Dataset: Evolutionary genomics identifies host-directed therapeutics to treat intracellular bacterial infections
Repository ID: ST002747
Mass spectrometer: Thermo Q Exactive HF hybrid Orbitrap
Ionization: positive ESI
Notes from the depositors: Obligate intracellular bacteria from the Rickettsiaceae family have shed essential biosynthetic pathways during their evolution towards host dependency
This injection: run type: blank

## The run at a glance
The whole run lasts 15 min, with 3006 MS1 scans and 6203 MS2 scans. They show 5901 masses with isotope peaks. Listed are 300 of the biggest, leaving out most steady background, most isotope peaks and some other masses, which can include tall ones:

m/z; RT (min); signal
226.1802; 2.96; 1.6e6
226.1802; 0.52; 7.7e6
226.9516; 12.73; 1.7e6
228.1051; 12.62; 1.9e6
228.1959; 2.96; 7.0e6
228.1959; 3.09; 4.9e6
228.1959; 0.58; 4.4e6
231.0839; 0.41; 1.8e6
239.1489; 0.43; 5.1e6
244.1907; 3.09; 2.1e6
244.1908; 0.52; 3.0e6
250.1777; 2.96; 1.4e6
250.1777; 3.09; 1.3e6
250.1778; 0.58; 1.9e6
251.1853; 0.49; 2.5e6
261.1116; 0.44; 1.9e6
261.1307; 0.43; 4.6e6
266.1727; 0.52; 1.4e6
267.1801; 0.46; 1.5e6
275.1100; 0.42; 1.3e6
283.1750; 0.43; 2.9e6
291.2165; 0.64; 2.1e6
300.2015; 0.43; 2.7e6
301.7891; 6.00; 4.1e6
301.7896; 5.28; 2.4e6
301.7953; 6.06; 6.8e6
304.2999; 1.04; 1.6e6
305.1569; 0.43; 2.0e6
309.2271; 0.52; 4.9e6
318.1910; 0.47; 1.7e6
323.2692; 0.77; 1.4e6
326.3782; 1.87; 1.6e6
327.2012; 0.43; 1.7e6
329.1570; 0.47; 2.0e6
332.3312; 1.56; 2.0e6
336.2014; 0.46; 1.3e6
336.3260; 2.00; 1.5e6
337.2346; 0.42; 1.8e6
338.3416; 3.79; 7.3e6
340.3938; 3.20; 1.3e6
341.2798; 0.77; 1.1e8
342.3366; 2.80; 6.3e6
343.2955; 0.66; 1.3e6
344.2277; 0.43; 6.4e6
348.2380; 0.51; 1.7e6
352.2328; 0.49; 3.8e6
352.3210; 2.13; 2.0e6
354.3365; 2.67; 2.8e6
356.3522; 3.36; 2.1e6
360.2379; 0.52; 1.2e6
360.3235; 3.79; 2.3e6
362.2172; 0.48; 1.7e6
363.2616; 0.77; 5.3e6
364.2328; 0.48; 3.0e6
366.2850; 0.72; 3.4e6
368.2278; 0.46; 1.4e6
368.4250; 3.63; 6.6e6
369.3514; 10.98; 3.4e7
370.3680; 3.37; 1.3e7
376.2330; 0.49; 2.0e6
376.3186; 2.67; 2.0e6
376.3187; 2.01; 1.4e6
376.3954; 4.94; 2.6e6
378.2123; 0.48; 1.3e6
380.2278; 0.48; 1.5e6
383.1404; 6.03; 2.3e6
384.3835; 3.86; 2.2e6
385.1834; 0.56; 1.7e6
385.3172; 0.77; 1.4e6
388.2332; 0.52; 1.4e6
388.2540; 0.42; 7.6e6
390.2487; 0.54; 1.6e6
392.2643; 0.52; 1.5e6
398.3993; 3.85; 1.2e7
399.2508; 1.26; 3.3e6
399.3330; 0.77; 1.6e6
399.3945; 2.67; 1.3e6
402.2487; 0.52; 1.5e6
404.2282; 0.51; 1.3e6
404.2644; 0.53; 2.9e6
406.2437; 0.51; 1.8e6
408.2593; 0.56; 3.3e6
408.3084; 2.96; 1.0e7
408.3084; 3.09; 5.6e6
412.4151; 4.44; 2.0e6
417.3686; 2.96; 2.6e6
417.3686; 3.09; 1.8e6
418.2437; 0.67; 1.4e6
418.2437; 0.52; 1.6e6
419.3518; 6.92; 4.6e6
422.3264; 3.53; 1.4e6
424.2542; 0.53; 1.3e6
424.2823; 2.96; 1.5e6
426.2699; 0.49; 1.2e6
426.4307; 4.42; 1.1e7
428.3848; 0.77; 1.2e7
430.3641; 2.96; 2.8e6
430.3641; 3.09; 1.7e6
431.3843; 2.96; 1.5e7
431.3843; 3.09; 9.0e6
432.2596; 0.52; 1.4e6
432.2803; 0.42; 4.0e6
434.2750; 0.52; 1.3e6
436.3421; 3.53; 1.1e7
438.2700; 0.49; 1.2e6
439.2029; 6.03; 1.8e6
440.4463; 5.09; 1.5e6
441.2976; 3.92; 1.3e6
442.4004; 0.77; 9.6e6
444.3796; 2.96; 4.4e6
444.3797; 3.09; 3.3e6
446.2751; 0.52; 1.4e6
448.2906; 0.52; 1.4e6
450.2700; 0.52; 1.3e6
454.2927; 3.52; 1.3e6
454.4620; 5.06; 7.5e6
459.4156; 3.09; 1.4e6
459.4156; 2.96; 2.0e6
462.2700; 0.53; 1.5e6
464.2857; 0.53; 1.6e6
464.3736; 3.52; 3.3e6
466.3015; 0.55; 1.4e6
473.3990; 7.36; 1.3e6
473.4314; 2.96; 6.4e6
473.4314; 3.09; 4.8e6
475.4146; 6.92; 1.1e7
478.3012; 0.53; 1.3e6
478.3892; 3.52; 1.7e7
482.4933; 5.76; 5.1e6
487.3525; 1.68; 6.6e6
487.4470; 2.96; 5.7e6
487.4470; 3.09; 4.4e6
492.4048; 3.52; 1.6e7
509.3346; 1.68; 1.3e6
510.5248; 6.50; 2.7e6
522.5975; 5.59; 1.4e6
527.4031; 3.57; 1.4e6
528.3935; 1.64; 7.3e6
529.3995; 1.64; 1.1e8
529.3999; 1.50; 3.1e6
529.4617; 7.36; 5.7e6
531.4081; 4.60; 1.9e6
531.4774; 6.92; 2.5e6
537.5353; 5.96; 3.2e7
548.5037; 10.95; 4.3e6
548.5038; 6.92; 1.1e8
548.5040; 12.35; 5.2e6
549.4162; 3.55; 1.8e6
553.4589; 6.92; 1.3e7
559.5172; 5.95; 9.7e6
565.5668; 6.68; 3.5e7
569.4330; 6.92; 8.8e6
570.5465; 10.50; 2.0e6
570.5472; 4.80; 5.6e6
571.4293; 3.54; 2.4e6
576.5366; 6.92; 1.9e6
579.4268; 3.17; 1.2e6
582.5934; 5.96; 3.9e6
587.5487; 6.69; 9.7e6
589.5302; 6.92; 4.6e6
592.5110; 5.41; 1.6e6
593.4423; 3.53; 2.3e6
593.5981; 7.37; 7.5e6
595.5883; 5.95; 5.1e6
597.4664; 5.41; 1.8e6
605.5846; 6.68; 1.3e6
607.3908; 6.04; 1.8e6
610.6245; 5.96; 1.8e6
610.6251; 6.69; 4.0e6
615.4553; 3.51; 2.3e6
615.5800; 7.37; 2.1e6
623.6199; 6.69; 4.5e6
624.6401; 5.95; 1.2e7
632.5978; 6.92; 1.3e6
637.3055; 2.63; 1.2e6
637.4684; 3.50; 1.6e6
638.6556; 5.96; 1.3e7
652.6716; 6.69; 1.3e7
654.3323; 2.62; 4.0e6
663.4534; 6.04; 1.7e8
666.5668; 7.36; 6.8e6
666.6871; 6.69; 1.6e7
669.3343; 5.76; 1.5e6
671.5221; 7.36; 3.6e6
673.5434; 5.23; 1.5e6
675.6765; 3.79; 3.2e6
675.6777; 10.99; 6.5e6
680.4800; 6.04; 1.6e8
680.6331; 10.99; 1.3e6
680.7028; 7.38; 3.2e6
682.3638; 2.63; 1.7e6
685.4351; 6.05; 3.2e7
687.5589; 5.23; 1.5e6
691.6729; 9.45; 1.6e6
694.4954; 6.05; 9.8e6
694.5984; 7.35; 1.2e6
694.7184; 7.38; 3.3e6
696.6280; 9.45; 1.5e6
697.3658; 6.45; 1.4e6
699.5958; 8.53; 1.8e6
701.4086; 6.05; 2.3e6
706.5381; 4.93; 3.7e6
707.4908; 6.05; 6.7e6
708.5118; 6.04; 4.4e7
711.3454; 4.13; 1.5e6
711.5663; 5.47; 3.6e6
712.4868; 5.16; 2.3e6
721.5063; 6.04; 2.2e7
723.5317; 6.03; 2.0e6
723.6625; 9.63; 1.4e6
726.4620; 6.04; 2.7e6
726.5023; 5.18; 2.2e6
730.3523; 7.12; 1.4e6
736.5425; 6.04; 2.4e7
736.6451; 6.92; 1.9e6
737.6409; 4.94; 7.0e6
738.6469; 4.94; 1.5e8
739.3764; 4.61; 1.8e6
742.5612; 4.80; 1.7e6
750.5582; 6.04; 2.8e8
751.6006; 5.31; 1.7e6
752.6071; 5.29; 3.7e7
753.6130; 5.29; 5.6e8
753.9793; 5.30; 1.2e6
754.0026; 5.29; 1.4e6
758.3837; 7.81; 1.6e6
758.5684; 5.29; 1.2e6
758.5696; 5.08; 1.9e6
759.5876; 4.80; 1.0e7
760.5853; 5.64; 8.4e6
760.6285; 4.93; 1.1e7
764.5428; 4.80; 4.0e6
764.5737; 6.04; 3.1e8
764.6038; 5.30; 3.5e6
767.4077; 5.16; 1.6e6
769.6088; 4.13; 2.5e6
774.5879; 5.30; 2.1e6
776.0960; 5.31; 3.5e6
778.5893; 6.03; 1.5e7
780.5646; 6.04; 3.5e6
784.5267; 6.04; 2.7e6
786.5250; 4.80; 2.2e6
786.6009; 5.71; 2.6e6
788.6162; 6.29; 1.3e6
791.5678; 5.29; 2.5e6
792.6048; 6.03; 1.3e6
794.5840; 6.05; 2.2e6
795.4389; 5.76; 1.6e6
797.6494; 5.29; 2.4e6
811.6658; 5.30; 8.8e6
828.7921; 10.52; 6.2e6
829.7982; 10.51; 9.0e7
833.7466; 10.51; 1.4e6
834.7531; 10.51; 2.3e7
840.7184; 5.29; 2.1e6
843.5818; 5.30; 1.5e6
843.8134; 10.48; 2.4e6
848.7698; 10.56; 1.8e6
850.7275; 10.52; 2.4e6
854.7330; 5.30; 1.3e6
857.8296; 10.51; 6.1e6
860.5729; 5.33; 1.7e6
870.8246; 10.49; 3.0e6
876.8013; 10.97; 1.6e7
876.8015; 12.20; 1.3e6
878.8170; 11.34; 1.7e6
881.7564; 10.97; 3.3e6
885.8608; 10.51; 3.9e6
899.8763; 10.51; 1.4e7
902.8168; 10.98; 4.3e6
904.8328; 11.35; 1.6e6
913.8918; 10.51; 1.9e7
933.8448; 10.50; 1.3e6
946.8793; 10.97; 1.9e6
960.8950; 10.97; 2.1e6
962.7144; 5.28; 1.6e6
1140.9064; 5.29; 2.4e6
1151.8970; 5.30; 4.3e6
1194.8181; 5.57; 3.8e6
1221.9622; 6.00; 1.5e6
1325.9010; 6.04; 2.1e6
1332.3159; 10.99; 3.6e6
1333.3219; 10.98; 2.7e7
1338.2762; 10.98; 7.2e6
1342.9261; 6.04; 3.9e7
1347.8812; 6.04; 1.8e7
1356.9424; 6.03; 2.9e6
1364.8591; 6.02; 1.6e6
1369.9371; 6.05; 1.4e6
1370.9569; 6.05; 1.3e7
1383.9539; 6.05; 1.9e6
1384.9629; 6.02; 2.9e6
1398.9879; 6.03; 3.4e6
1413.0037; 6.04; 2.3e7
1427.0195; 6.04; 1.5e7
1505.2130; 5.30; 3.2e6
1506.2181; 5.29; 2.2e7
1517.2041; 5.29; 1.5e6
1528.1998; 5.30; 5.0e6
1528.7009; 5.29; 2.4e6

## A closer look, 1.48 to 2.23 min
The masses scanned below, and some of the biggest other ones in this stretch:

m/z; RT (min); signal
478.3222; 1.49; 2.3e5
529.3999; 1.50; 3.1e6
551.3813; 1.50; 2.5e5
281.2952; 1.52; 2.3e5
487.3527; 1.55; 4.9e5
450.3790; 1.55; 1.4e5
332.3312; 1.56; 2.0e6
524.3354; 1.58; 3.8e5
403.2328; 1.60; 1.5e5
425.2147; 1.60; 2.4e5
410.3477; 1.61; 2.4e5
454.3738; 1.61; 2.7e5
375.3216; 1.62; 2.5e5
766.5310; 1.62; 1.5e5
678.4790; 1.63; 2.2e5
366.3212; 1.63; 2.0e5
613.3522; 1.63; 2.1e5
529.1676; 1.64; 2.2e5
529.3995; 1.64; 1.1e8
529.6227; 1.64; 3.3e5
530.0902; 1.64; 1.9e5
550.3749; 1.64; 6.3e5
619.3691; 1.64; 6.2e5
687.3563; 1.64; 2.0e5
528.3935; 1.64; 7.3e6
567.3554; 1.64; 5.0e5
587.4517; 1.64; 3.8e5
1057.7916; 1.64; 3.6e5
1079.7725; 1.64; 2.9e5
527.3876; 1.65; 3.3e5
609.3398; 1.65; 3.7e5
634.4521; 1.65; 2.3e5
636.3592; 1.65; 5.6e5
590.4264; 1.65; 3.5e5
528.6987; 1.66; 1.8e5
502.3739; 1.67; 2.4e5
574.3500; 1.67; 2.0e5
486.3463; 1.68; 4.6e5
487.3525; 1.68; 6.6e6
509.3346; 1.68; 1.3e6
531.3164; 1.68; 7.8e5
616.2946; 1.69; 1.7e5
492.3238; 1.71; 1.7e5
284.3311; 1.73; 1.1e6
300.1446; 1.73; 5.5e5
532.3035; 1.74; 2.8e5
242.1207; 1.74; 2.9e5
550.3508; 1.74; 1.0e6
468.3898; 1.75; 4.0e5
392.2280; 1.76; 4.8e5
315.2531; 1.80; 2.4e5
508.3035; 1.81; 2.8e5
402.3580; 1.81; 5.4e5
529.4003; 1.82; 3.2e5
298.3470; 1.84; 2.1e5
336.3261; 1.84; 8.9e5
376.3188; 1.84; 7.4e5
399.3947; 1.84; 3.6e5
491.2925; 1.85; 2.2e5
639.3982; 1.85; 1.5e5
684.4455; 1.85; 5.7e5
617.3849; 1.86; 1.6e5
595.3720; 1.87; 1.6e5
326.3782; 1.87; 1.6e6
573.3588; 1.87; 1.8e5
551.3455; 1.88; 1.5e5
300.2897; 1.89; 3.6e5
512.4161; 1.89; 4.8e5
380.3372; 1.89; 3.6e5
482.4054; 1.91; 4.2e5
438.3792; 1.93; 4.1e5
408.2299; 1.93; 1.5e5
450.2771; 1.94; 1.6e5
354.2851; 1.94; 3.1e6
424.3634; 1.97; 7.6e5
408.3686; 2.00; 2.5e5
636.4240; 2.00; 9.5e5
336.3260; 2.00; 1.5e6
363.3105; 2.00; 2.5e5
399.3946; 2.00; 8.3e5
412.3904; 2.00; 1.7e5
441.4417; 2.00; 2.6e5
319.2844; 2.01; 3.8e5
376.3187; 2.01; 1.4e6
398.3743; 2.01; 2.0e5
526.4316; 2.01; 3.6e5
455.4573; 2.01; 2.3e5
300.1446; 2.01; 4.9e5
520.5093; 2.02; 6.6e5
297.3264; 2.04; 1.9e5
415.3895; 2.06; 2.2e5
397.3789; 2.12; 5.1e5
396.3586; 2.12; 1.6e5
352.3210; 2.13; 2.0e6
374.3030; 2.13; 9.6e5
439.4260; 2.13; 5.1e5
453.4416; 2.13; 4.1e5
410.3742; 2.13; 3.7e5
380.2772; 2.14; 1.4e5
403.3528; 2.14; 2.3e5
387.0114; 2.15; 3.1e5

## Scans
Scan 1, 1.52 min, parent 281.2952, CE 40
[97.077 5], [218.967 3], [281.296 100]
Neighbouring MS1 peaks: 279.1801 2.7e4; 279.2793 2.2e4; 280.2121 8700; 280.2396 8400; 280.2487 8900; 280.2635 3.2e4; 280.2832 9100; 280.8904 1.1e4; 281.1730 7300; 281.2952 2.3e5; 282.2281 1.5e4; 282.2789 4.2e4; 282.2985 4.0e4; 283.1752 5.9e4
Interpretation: Ion formula probably C18H37N2+. Another ion of the same compound would help confirm this. Confidence 0.87.
Peaks: 97.077: C5H9N2+; 281.296: C18H37N2+ precursor

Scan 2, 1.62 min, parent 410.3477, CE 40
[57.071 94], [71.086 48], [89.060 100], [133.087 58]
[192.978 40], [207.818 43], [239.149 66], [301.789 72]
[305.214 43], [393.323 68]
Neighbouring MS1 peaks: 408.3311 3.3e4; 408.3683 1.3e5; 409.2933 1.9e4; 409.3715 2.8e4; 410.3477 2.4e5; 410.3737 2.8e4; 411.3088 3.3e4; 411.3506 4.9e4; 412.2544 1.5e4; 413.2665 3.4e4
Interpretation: Tentatively 2-[2-[2-[2-(2-undecoxyethoxy)ethoxy]ethoxy]ethoxy]ethanol, CCCCCCCCCCCOCCOCCOCCOCCOCCO or a related isomer (C21H44O6, [M+NH4]+). Confidence 0.53.
Peaks: 57.071: C4H9+; 71.086: C5H11+; 393.323: C21H45O6+ (loss of NH3)

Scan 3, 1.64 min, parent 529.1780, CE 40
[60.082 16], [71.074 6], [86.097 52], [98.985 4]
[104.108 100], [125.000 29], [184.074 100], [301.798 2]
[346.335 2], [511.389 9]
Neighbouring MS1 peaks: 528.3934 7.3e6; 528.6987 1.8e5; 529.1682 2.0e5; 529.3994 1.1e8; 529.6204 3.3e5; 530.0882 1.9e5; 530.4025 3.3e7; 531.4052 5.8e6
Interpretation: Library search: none. No formula scored well. Low-mass fragments fit 104.108 C5H14NO+, 86.097 C5H12N+.

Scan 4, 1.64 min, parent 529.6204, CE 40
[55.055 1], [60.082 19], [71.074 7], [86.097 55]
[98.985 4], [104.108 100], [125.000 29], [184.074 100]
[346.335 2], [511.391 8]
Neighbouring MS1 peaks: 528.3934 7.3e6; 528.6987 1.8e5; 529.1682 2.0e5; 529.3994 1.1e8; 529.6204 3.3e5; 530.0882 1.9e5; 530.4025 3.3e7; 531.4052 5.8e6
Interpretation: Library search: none. No formula scored well. Low-mass fragments fit 104.108 C5H14NO+, 86.097 C5H12N+. The spectrum may be mixed.

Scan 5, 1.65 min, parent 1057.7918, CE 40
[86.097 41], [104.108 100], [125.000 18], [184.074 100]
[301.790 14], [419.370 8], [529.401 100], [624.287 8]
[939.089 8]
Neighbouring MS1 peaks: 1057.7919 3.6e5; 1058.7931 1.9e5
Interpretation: Possibly a dimer of the ion at 529.401. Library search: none. No formula scored well. Low-mass fragments fit 104.108 C5H14NO+, 86.097 C5H12N+.

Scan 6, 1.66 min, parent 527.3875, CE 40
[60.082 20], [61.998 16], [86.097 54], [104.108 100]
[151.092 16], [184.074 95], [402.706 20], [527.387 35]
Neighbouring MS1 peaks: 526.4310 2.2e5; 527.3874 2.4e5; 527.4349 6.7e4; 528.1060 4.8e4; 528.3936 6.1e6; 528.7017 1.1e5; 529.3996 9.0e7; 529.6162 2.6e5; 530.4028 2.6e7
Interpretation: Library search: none. No formula scored well. Low-mass fragments fit 104.108 C5H14NO+, 86.097 C5H12N+.

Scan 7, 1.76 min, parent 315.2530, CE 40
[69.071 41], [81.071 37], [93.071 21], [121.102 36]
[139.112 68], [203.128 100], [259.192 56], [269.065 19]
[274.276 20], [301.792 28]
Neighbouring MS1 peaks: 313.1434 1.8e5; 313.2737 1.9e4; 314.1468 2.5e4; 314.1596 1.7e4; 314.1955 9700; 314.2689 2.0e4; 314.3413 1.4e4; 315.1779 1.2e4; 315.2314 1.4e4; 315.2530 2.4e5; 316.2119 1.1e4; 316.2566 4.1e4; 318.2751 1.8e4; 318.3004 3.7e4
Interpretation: [M+H]+ of C18H34O4; best candidate, uncertain: Dibutyl sebacate, CCCCOC(=O)CCCCCCCCC(=O)OCCCC. Confidence 0.66. Class: Fatty Acyls.
Peaks: 69.071: C5H9+; 81.071: C6H9+; 93.071: C7H9+; 121.102: C9H13+; 139.112: C9H15O+; 203.128: C10H19O4+; 259.192: C14H27O4+ (loss of C4H8)
Possible structures for C18H34O4 [M+H]+ (probability): Dibutyl sebacate, CCCCOC(=O)CCCCCCCCC(=O)OCCCC: 66%; 1-O-butyl 10-O-(2-methylpropyl) decanedioate, CCCCOC(=O)CCCCCCCCC(=O)OCC(C)C: 4%; not listed: 30%

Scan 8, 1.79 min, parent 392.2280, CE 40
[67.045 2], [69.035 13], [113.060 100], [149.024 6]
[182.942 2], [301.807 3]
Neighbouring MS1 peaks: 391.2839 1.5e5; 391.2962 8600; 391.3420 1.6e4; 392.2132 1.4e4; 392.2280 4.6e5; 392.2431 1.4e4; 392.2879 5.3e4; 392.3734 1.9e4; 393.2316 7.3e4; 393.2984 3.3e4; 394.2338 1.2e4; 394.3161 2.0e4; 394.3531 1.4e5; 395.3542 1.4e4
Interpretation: Tentatively C=C(C)C(=O)OCCOCCOCCOCCOCCOC(=O)C(=C)C or a related isomer (C18H30O8, [M+NH4]+). Confidence 0.52.
Peaks: 69.035: C4H5O+; 113.060: C6H9O2+; 149.024: C8H5O3+
Possible structures for C18H30O8 [M+NH4]+ (probability): C=C(C)C(=O)OCCOCCOCCOCCOCCOC(=O)C(=C)C: 37%; not listed: 63%

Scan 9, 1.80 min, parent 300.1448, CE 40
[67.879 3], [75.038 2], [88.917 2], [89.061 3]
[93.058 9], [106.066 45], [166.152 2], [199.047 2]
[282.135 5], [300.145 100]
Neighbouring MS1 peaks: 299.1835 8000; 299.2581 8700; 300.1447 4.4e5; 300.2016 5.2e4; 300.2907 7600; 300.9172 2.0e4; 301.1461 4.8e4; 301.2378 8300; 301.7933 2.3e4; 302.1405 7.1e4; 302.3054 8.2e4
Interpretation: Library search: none. Formula candidates: C14H22NO6+, score 0.74. If right, neutral C14H21NO6, [M+H]+. If C14H22NO6+: assigned ions: 282.135 C14H20NO5+, 106.066 C7H8N+, 89.061 C4H9O2+. Neutral losses: H2O to 282.135.

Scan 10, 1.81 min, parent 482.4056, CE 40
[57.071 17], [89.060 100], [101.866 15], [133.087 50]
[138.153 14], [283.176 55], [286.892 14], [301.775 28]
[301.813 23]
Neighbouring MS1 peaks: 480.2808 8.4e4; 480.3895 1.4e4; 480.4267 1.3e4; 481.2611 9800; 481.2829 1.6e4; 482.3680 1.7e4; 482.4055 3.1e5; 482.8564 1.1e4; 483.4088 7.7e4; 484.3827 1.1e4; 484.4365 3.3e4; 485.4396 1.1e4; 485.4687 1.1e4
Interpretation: Likely formula C25H52O7 ([M+NH4]+, ion C25H56NO7+). Confidence 0.87.
Peaks: 57.071: C4H9+
Possible structures for C25H52O7 [M+NH4]+ (probability): CCCCCCCCCCCCCOCCOCCOCCOCCOCCOCCO: 28%; CCCCCCCCCCCC(C)OCCOCCOCCOCCOCCOCCO (in silico): 6%; not listed: 66%

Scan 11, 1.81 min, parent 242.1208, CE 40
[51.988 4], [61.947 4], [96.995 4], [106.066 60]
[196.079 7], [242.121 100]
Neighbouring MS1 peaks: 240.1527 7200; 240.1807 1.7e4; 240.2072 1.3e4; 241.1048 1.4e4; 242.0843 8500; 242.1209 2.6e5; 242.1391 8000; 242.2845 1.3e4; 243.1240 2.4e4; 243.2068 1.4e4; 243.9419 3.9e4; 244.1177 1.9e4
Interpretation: Likely formula C12H19NO2S ([M+H]+, ion C12H20NO2S+). Confidence 0.71. Class: Benzene and substituted derivatives. This scan alone may not settle the call.
Peaks: 106.066: C7H8N+; 242.121: C12H20NO2S+ precursor

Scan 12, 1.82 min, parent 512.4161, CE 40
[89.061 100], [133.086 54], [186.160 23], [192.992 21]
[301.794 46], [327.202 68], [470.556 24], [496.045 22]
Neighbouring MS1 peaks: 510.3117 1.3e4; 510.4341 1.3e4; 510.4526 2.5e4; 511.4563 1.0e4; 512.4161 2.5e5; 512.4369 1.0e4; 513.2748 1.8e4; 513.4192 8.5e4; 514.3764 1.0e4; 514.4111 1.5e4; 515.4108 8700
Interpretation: Ion formula probably C26H58NO8+. This scan alone may not settle the call.

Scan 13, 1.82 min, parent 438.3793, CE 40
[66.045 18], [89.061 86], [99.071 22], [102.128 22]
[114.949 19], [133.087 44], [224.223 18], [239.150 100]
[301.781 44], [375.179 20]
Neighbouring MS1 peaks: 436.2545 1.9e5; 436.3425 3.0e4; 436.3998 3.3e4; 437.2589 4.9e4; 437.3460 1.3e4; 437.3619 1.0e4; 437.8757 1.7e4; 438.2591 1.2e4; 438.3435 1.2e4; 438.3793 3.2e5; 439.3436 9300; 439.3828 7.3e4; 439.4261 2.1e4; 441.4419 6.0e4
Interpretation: Composition C23H52NO6+; not identified further. Confidence 0.97. Class: Organooxygen compounds. This scan alone may not settle the call.
Peaks: 239.150: C10H23O6+

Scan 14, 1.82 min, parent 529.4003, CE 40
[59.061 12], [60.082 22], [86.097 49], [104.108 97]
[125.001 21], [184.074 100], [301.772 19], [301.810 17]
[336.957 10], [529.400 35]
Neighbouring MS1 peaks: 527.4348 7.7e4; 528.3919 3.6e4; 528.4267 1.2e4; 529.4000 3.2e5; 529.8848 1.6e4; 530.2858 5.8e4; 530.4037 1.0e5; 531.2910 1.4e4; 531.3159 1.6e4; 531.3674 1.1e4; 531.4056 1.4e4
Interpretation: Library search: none. Formula candidates: C32H53N2O4+, score 0.37. Low-mass fragments fit 104.108 C5H14NO+, 86.097 C5H12N+, 59.061 C2H7N2+.

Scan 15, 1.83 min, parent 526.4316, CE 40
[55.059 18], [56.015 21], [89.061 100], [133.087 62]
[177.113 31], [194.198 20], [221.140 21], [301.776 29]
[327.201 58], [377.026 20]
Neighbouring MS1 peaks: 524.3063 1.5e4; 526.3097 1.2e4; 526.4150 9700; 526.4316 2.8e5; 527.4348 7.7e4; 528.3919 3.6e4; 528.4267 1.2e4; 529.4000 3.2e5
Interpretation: Likely formula C27H56O8 ([M+NH4]+, ion C27H60NO8+). This scan alone may not settle the call. Confidence 0.83.
Possible structures for C27H56O8 [M+NH4]+ (probability): CCCCCCCCCCCCCOCCOCCOCCOCCOCCOCCOCCO: 21%; CCCCCCCCCCCC(C)OCCOCCOCCOCCOCCOCCOCCO (in silico): 5%; not listed: 74%

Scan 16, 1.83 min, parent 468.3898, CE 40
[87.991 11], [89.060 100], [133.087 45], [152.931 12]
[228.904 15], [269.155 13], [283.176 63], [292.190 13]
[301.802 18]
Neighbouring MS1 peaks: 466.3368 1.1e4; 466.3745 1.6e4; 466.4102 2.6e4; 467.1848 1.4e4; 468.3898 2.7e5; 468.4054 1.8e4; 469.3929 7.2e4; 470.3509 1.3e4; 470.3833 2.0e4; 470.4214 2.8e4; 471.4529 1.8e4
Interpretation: Likely formula C24H50O7 ([M+NH4]+, ion C24H54NO7+). Confidence 0.74.
Peaks: 283.176: C12H27O7+
Possible structures for C24H50O7 [M+NH4]+ (probability): Hexaethylene glycol monododecyl ether, CCCCCCCCCCCCOCCOCCOCCOCCOCCOCCO: 14%; CCCCCCCCCCC(C)OCCOCCOCCOCCOCCOCCO (in silico): 10%; CC(C)CC(C)CC(CC(C)C)OCCOCCOCCOCCOCCOCCO: 5%; not listed: 71%

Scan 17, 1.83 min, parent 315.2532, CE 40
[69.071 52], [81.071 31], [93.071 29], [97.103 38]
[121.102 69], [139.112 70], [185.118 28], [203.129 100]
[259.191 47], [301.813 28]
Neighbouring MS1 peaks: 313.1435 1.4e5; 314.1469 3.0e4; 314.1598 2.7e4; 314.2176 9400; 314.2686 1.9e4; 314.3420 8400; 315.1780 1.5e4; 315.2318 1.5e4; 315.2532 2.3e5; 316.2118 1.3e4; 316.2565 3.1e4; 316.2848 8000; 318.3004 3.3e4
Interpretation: [M+H]+ of C18H34O4; best candidate, uncertain: Dibutyl sebacate, CCCCOC(=O)CCCCCCCCC(=O)OCCCC. Confidence 0.68. Class: Fatty Acyls.
Peaks: 69.071: C5H9+; 81.071: C6H9+; 93.071: C7H9+; 97.103: C7H13+; 121.102: C9H13+; 139.112: C9H15O+; 185.118: C10H17O3+; 203.129: C10H19O4+; 259.191: C14H27O4+ (loss of C4H8)
Possible structures for C18H34O4 [M+H]+ (probability): Dibutyl sebacate, CCCCOC(=O)CCCCCCCCC(=O)OCCCC: 68%; 1-O-butyl 10-O-(2-methylpropyl) decanedioate, CCCCOC(=O)CCCCCCCCC(=O)OCC(C)C: 4%; not listed: 28%

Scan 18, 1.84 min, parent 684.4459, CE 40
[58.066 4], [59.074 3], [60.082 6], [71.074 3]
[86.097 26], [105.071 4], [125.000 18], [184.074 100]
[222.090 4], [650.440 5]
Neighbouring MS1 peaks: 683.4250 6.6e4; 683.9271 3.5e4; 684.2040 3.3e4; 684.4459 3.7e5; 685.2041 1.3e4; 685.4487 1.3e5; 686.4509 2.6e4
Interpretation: Ion formula probably C33H67NO11P+. Another ion of the same compound would help confirm this. Confidence 0.50.
Peaks: 58.066: C3H8N+; 60.082: C3H10N+; 86.097: C5H12N+; 125.000: C2H6O4P+; 184.074: C5H15NO4P+; 222.090: C8H17NO4P+

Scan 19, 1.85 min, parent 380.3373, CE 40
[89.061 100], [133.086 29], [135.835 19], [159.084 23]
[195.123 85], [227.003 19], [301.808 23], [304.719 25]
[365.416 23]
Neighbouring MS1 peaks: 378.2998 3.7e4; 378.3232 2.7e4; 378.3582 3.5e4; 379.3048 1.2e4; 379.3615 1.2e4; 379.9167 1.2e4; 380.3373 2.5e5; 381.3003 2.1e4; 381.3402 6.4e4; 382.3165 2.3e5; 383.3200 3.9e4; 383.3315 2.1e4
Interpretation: Likely 3,6,9,12-Tetraoxatetracosan-1-ol, CCCCCCCCCCCCOCCOCCOCCOCCO or a close isomer (C20H42O5, [M+NH4]+). Confidence 0.77.
Peaks: 195.123: C8H19O5+

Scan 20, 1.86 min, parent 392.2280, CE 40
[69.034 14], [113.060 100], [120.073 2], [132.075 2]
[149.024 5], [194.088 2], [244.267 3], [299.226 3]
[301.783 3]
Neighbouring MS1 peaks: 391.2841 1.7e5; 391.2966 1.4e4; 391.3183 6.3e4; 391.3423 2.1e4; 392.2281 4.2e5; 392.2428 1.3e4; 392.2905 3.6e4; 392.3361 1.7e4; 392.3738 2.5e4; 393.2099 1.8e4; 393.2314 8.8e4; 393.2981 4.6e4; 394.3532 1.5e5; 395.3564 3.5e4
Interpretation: Tentatively C=C(C)C(=O)OCCOCCOCCOCCOCCOC(=O)C(=C)C or a related isomer (C18H30O8, [M+NH4]+). Confidence 0.52.
Peaks: 69.034: C4H5O+; 113.060: C6H9O2+; 149.024: C8H5O3+
Possible structures for C18H30O8 [M+NH4]+ (probability): C=C(C)C(=O)OCCOCCOCCOCCOCCOC(=O)C(=C)C: 37%; not listed: 63%

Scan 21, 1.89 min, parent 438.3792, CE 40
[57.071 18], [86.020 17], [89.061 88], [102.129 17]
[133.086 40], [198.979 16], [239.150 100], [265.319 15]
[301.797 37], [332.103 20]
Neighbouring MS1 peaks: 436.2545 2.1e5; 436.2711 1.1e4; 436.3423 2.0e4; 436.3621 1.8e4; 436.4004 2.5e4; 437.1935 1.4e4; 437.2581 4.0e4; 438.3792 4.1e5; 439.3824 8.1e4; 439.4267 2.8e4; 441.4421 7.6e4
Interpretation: Likely formula C23H48O6 ([M+NH4]+, ion C23H52NO6+). Confidence 0.72. Class: Organooxygen compounds.
Peaks: 57.071: C4H9+; 239.150: C10H23O6+
Possible structures for C23H48O6 [M+NH4]+ (probability): 2-[2-[2-[2-(2-tridecoxyethoxy)ethoxy]ethoxy]ethoxy]ethanol, CCCCCCCCCCCCCOCCOCCOCCOCCOCCO: 41%; not listed: 59%

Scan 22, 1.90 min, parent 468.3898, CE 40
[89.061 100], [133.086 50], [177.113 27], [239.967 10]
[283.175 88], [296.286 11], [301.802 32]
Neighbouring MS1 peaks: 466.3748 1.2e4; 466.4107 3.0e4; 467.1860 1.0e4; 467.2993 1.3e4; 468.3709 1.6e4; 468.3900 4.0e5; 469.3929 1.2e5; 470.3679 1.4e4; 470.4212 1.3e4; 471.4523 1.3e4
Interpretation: Likely formula C24H50O7 ([M+NH4]+, ion C24H54NO7+). Confidence 0.76. Class: Organooxygen compounds.
Possible structures for C24H50O7 [M+NH4]+ (probability): Hexaethylene glycol monododecyl ether, CCCCCCCCCCCCOCCOCCOCCOCCOCCOCCO: 14%; CCCCCCCCCCC(C)OCCOCCOCCOCCOCCOCCO (in silico): 10%; CC(C)CC(C)CC(CC(C)C)OCCOCCOCCOCCOCCOCCO: 5%; not listed: 71%

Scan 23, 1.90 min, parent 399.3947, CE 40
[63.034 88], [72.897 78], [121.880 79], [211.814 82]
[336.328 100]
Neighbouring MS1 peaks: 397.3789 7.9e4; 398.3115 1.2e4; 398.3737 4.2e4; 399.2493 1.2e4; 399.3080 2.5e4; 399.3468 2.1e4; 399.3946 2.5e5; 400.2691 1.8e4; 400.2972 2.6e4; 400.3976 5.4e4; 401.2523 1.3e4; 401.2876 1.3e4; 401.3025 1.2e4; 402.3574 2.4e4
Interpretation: Ion formula probably C24H51N2O2+. This scan alone may not settle the call. Some main peaks are unassigned, so the spectrum may be mixed.

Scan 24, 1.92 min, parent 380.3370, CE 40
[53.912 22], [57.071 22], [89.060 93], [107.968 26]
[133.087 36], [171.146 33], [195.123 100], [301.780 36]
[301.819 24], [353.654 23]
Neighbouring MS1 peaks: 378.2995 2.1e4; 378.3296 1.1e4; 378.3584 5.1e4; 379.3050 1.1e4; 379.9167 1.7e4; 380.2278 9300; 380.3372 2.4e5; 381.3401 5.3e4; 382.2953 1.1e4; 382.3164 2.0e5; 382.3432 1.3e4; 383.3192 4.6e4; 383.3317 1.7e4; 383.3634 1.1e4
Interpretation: Likely 3,6,9,12-Tetraoxatetracosan-1-ol, CCCCCCCCCCCCOCCOCCOCCOCCO or a close isomer (C20H42O5, [M+NH4]+). Confidence 0.81. Class: Organooxygen compounds.
Peaks: 57.071: C4H9+; 195.123: C8H19O5+

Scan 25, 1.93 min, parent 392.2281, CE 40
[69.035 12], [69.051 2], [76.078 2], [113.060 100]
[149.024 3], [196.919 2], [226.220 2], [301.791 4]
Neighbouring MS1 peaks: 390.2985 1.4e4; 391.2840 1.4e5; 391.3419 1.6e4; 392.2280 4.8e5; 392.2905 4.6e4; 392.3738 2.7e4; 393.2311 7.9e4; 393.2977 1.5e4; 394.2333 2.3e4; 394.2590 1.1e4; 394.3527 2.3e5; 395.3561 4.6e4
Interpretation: Tentatively C=C(C)C(=O)OCCOCCOCCOCCOCCOC(=O)C(=C)C or a related isomer (C18H30O8, [M+NH4]+). Confidence 0.52.
Peaks: 69.035: C4H5O+; 113.060: C6H9O2+
Possible structures for C18H30O8 [M+NH4]+ (probability): C=C(C)C(=O)OCCOCCOCCOCCOCCOC(=O)C(=C)C: 37%; not listed: 63%

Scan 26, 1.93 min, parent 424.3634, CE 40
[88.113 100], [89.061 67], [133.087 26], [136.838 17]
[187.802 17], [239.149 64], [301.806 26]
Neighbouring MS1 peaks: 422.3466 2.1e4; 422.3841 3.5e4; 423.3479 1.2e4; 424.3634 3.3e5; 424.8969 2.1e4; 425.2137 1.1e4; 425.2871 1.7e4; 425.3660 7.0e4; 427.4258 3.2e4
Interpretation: Ion formula probably C22H50NO6+. Confidence 0.85. Class: Organooxygen compounds. This scan alone may not settle the call.

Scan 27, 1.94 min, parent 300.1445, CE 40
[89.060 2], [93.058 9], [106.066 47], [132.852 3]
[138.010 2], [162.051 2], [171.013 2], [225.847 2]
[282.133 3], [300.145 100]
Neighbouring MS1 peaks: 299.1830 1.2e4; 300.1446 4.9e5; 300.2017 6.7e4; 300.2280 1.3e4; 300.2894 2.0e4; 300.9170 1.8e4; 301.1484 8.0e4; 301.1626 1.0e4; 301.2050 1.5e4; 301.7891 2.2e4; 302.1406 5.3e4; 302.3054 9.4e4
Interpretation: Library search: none. Formula candidates: C14H22NO6+, score 0.88. If right, neutral C14H21NO6, [M+H]+. If C14H22NO6+: peaks explained: 106.066 C7H8N+, 89.060 C4H9O2+.

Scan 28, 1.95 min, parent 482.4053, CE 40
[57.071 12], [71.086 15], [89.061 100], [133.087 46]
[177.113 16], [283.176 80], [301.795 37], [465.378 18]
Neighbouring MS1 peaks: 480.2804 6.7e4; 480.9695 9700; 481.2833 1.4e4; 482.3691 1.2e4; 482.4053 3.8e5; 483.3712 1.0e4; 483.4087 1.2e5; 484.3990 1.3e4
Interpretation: Likely formula C25H52O7 ([M+NH4]+, ion C25H56NO7+). Confidence 0.90. Class: Organooxygen compounds.
Peaks: 57.071: C4H9+; 71.086: C5H11+; 283.176: C12H27O7+
Possible structures for C25H52O7 [M+NH4]+ (probability): CCCCCCCCCCCCCOCCOCCOCCOCCOCCOCCO: 28%; CCCCCCCCCCCC(C)OCCOCCOCCOCCOCCOCCO (in silico): 6%; not listed: 66%

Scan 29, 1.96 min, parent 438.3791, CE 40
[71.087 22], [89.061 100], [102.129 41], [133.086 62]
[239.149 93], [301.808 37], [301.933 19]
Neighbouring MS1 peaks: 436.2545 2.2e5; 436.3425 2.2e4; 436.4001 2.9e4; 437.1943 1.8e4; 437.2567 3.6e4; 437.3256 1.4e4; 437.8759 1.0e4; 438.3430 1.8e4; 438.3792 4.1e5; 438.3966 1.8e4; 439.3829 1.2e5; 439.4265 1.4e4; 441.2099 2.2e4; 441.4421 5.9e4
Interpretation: Composition C23H52NO6+; not identified further. Confidence 0.96. Class: Organooxygen compounds.
Peaks: 71.087: C5H11+

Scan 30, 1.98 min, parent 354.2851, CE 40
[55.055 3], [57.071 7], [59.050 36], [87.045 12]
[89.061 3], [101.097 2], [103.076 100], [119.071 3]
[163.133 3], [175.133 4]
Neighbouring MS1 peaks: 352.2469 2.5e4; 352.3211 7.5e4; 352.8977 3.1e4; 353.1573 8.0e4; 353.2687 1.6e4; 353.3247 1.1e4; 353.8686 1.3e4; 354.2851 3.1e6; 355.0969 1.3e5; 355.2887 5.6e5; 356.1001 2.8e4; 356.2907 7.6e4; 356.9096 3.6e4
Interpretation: Likely formula C17H36O6 ([M+NH4]+, ion C17H40NO6+). Confidence 0.95.
Peaks: 57.071: C4H9+; 59.050: C3H7O+; 87.045: C4H7O2+; 103.076: C5H11O2+
Possible structures for C17H36O6 [M+NH4]+ (probability): CCCCOCCOCCOCOCCOCCOCCCC: 38%; not listed: 62%

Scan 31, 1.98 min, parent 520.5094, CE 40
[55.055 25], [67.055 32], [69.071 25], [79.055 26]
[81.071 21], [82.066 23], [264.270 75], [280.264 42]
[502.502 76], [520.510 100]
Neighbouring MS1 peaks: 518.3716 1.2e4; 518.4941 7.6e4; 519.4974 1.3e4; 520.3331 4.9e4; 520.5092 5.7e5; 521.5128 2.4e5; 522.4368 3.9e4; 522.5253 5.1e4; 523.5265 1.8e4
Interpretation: Level 3: Cer 18:1;O2/16:0 | C34H67NO3 | [M+H-H2O]+.
Peaks: 55.055: C4H7+; 67.055: C5H7+; 69.071: C5H9+; 79.055: C6H7+; 81.071: C6H9+; 82.066: C5H8N+; 264.270: C18H34N+; 502.502: C34H64NO+ (loss of H2O); 520.510: C34H66NO2+ precursor

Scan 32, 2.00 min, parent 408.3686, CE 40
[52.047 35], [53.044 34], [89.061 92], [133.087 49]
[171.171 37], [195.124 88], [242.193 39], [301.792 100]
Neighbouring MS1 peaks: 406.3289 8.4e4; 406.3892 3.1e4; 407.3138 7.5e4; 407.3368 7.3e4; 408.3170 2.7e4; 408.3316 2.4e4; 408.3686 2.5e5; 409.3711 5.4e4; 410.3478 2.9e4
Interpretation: Ion formula probably C22H50NO5+. This scan alone may not settle the call. Some main peaks are unassigned, so the spectrum may be mixed.

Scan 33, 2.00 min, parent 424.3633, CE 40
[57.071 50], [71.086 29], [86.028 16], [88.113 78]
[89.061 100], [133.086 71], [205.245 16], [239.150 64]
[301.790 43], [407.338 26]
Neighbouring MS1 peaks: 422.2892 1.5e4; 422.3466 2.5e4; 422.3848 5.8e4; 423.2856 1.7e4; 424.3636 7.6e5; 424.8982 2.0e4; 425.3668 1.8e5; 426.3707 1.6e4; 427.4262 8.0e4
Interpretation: Composition C22H50NO6+; not identified further. Confidence 0.94. Class: Organooxygen compounds.
Peaks: 57.071: C4H9+; 71.086: C5H11+; 239.150: C10H23O6+

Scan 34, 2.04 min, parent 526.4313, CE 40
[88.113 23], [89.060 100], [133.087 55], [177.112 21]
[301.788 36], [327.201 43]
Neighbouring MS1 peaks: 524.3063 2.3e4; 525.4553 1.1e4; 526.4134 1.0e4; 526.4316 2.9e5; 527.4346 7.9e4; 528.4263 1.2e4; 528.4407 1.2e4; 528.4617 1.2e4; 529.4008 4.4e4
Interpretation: Composition C27H60NO8+; not identified further. Confidence 0.94. Class: Organooxygen compounds.

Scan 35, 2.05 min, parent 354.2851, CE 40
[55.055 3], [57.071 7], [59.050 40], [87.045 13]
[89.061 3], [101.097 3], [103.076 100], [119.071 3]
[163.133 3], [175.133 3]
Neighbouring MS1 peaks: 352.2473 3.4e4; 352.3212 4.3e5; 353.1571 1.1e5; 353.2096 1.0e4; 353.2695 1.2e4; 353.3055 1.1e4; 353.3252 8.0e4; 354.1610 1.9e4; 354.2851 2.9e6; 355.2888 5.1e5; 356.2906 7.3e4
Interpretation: Likely formula C17H36O6 ([M+NH4]+, ion C17H40NO6+). Confidence 0.95. Class: Organooxygen compounds.
Peaks: 57.071: C4H9+; 59.050: C3H7O+; 87.045: C4H7O2+; 103.076: C5H11O2+
Possible structures for C17H36O6 [M+NH4]+ (probability): CCCCOCCOCCOCOCCOCCOCCCC: 38%; not listed: 62%

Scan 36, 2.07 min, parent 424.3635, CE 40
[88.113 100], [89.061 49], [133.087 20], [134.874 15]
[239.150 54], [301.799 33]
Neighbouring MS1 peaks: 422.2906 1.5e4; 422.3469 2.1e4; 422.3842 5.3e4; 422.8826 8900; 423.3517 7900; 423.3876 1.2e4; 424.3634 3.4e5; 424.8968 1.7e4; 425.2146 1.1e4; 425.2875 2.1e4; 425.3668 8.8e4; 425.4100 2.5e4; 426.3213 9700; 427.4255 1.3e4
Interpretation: Composition C22H50NO6+; not identified further. Confidence 0.94.
Peaks: 239.150: C10H23O6+

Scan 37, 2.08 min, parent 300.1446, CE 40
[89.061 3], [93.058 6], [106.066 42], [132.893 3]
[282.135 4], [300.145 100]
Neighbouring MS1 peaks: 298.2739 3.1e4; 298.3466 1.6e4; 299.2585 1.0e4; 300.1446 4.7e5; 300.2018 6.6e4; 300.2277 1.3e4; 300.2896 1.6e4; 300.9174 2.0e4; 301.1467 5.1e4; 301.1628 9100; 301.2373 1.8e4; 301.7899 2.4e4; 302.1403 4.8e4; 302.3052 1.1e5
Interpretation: Ion C14H22NO6+; neutral C14H21NO6, RDBE 5; structure open.
Peaks: 89.061: C4H9O2+; 93.058: C6H7N+•; 106.066: C7H8N+; 282.135: C14H20NO5+ (loss of H2O); 300.145: C14H22NO6+ precursor

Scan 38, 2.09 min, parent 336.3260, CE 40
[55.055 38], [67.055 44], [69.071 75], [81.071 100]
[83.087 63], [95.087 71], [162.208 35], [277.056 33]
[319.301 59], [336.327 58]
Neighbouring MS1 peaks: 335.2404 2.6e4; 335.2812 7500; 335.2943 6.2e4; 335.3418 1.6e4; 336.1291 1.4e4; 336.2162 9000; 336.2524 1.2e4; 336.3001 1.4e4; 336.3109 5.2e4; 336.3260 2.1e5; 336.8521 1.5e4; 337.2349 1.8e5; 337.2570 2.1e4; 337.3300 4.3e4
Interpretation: Composition C22H42NO+; not identified further. Confidence 0.99.
Peaks: 55.055: C4H7+; 67.055: C5H7+; 69.071: C5H9+; 81.071: C6H9+; 83.087: C6H11+; 95.087: C7H11+; 336.327: C22H42NO+ precursor

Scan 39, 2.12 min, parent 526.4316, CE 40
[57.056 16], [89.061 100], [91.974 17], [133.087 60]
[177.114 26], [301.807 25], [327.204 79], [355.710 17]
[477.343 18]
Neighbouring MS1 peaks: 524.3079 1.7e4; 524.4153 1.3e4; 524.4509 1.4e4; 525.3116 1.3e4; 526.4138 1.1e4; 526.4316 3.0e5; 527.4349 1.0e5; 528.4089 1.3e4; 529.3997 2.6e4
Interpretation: Likely formula C27H56O8 ([M+NH4]+, ion C27H60NO8+). Confidence 0.95. Class: Organooxygen compounds.
Peaks: 327.204: C14H31O8+
Possible structures for C27H56O8 [M+NH4]+ (probability): CCCCCCCCCCCCCOCCOCCOCCOCCOCCOCCOCCO: 19%; CCCCCCCCCCCC(C)OCCOCCOCCOCCOCCOCCOCCO (in silico): 10%; not listed: 71%

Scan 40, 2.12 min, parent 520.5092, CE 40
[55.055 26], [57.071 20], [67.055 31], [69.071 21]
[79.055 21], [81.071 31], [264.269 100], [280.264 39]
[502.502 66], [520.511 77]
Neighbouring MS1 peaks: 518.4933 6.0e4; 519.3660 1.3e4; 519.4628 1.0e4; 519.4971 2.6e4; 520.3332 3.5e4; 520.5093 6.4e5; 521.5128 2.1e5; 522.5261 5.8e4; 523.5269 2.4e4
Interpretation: [M+H-H2O]+ of Cer 18:1;O2/16:0, C34H67NO3 (rule-based lipid annotation). Double-bond positions are not determined.
Peaks: 55.055: C4H7+; 57.071: C4H9+; 67.055: C5H7+; 69.071: C5H9+; 79.055: C6H7+; 81.071: C6H9+; 502.502: C34H64NO+ (loss of H2O); 520.511: C34H66NO2+ precursor

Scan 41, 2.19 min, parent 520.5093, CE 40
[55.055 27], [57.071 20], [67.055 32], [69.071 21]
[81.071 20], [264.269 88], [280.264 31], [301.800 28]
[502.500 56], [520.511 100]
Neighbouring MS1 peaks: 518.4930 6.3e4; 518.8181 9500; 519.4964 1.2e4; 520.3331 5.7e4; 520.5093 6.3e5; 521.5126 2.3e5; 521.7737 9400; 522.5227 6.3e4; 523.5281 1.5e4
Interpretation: [M+H-H2O]+ of Cer 18:1;O2/16:0, C34H67NO3 (rule-based lipid annotation).
Peaks: 55.055: C4H7+; 57.071: C4H9+; 67.055: C5H7+; 69.071: C5H9+; 81.071: C6H9+; 264.269: C18H34N+; 502.500: C34H64NO+ (loss of H2O); 520.511: C34H66NO2+ precursor

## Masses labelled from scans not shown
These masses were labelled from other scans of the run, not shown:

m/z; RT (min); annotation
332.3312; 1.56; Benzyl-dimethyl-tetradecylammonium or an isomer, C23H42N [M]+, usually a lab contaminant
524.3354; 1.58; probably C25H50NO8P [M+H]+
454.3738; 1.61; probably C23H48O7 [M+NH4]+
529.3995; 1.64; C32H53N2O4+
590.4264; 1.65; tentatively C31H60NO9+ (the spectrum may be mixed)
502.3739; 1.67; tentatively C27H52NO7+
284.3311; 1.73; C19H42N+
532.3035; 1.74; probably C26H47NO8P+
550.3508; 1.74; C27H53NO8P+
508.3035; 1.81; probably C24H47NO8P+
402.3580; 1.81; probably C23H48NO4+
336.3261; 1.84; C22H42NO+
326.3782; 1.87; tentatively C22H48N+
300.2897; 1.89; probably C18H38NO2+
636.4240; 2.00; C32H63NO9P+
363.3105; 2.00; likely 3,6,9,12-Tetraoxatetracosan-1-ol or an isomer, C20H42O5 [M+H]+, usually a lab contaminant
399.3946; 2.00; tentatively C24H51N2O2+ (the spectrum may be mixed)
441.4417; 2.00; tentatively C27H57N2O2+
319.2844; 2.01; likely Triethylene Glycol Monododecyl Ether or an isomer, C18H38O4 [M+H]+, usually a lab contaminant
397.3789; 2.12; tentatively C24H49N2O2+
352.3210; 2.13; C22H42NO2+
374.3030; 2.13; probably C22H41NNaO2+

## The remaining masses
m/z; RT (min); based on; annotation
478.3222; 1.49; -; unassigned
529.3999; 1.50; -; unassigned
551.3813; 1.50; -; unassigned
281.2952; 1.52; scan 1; tentatively C18H37N2+
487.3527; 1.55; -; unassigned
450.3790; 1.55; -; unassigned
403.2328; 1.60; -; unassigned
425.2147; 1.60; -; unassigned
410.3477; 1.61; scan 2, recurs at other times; tentatively 2-[2-[2-[2-(2-undecoxyethoxy)ethoxy]ethoxy]ethoxy]ethanol or an isomer, C21H44O6 [M+NH4]+, usually a lab contaminant (perhaps background, or a peak's tail)
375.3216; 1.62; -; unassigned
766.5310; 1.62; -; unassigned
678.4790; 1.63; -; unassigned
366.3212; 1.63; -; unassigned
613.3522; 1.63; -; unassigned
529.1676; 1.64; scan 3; unassigned
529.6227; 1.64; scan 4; unassigned
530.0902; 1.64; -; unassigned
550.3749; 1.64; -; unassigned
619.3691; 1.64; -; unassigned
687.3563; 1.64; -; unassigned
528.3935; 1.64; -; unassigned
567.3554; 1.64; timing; probably [M+K]+ of the molecule that gives 529.3995 (C32H52N2O4)
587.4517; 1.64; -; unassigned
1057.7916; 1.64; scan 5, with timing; probably [2M+H]+ of the molecule that gives 529.3995 (C32H52N2O4)
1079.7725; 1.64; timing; probably [2M+Na]+ of the molecule that gives 529.3995 (C32H52N2O4)
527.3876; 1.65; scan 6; unassigned
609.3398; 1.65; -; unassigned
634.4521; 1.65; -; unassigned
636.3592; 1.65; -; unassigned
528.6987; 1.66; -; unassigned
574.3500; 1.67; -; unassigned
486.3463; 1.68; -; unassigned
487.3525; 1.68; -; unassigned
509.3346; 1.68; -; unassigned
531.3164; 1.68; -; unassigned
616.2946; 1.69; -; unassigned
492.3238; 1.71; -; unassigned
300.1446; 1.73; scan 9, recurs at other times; unassigned (perhaps background, or a peak's tail)
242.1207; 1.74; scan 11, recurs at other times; probably C12H19NO2S [M+H]+ (perhaps background, or a peak's tail)
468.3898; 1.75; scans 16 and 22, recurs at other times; probably C24H50O7 [M+NH4]+ (perhaps background, or a peak's tail)
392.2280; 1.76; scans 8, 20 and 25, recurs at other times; tentatively C=C(C)C(=O)OCCOCCOCCOCCOCCOC(=O)C(=C)C or an isomer, C18H30O8 [M+NH4]+, usually a lab contaminant (perhaps background, or a peak's tail)
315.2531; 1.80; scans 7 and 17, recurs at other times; tentatively Dibutyl sebacate, C18H34O4 [M+H]+, usually a lab contaminant (perhaps background, or a peak's tail)
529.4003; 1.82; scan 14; unassigned
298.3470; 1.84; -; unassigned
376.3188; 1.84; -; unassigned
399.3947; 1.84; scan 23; tentatively C24H51N2O2+ (the spectrum may be mixed)
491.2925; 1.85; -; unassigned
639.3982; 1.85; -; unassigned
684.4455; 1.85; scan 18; tentatively C33H67NO11P+
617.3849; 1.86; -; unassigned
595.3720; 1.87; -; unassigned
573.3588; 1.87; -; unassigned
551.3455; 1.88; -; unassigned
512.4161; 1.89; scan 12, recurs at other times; tentatively C26H58NO8+ (perhaps background, or a peak's tail)
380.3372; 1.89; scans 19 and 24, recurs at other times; likely 3,6,9,12-Tetraoxatetracosan-1-ol or an isomer, C20H42O5 [M+NH4]+, usually a lab contaminant (perhaps background, or a peak's tail)
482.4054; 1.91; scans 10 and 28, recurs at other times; probably C25H52O7 [M+NH4]+ (perhaps background, or a peak's tail)
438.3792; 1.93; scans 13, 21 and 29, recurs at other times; probably C23H48O6 [M+NH4]+ (perhaps background, or a peak's tail)
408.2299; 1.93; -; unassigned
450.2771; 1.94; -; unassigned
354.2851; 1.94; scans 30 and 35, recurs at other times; probably C17H36O6 [M+NH4]+ (perhaps background, or a peak's tail)
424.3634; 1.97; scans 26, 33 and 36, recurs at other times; tentatively C22H50NO6+ (perhaps background, or a peak's tail)
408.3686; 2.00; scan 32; tentatively C22H50NO5+ (the spectrum may be mixed)
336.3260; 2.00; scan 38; C22H42NO+
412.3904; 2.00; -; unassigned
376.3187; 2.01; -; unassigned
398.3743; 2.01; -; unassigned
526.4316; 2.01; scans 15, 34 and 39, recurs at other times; probably C27H56O8 [M+NH4]+ (perhaps background, or a peak's tail)
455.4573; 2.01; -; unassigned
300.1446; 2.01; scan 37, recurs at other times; C14H22NO6+ (perhaps background, or a peak's tail)
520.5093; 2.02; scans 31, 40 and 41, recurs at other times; Cer 18:1;O2/16:0, C34H67NO3 [M+H-H2O]+ (perhaps background, or a peak's tail)
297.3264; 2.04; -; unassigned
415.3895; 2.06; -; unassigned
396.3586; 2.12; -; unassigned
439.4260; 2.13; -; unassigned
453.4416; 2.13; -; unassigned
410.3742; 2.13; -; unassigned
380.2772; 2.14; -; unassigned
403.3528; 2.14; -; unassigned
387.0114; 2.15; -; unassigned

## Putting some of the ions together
- At 1.64 min, 4 masses probably come from one molecule, C32H52N2O4: 529.3995 [M+H]+, 567.3554 [M+K]+, 1057.7916 [2M+H]+ and 1079.7725 [2M+Na]+.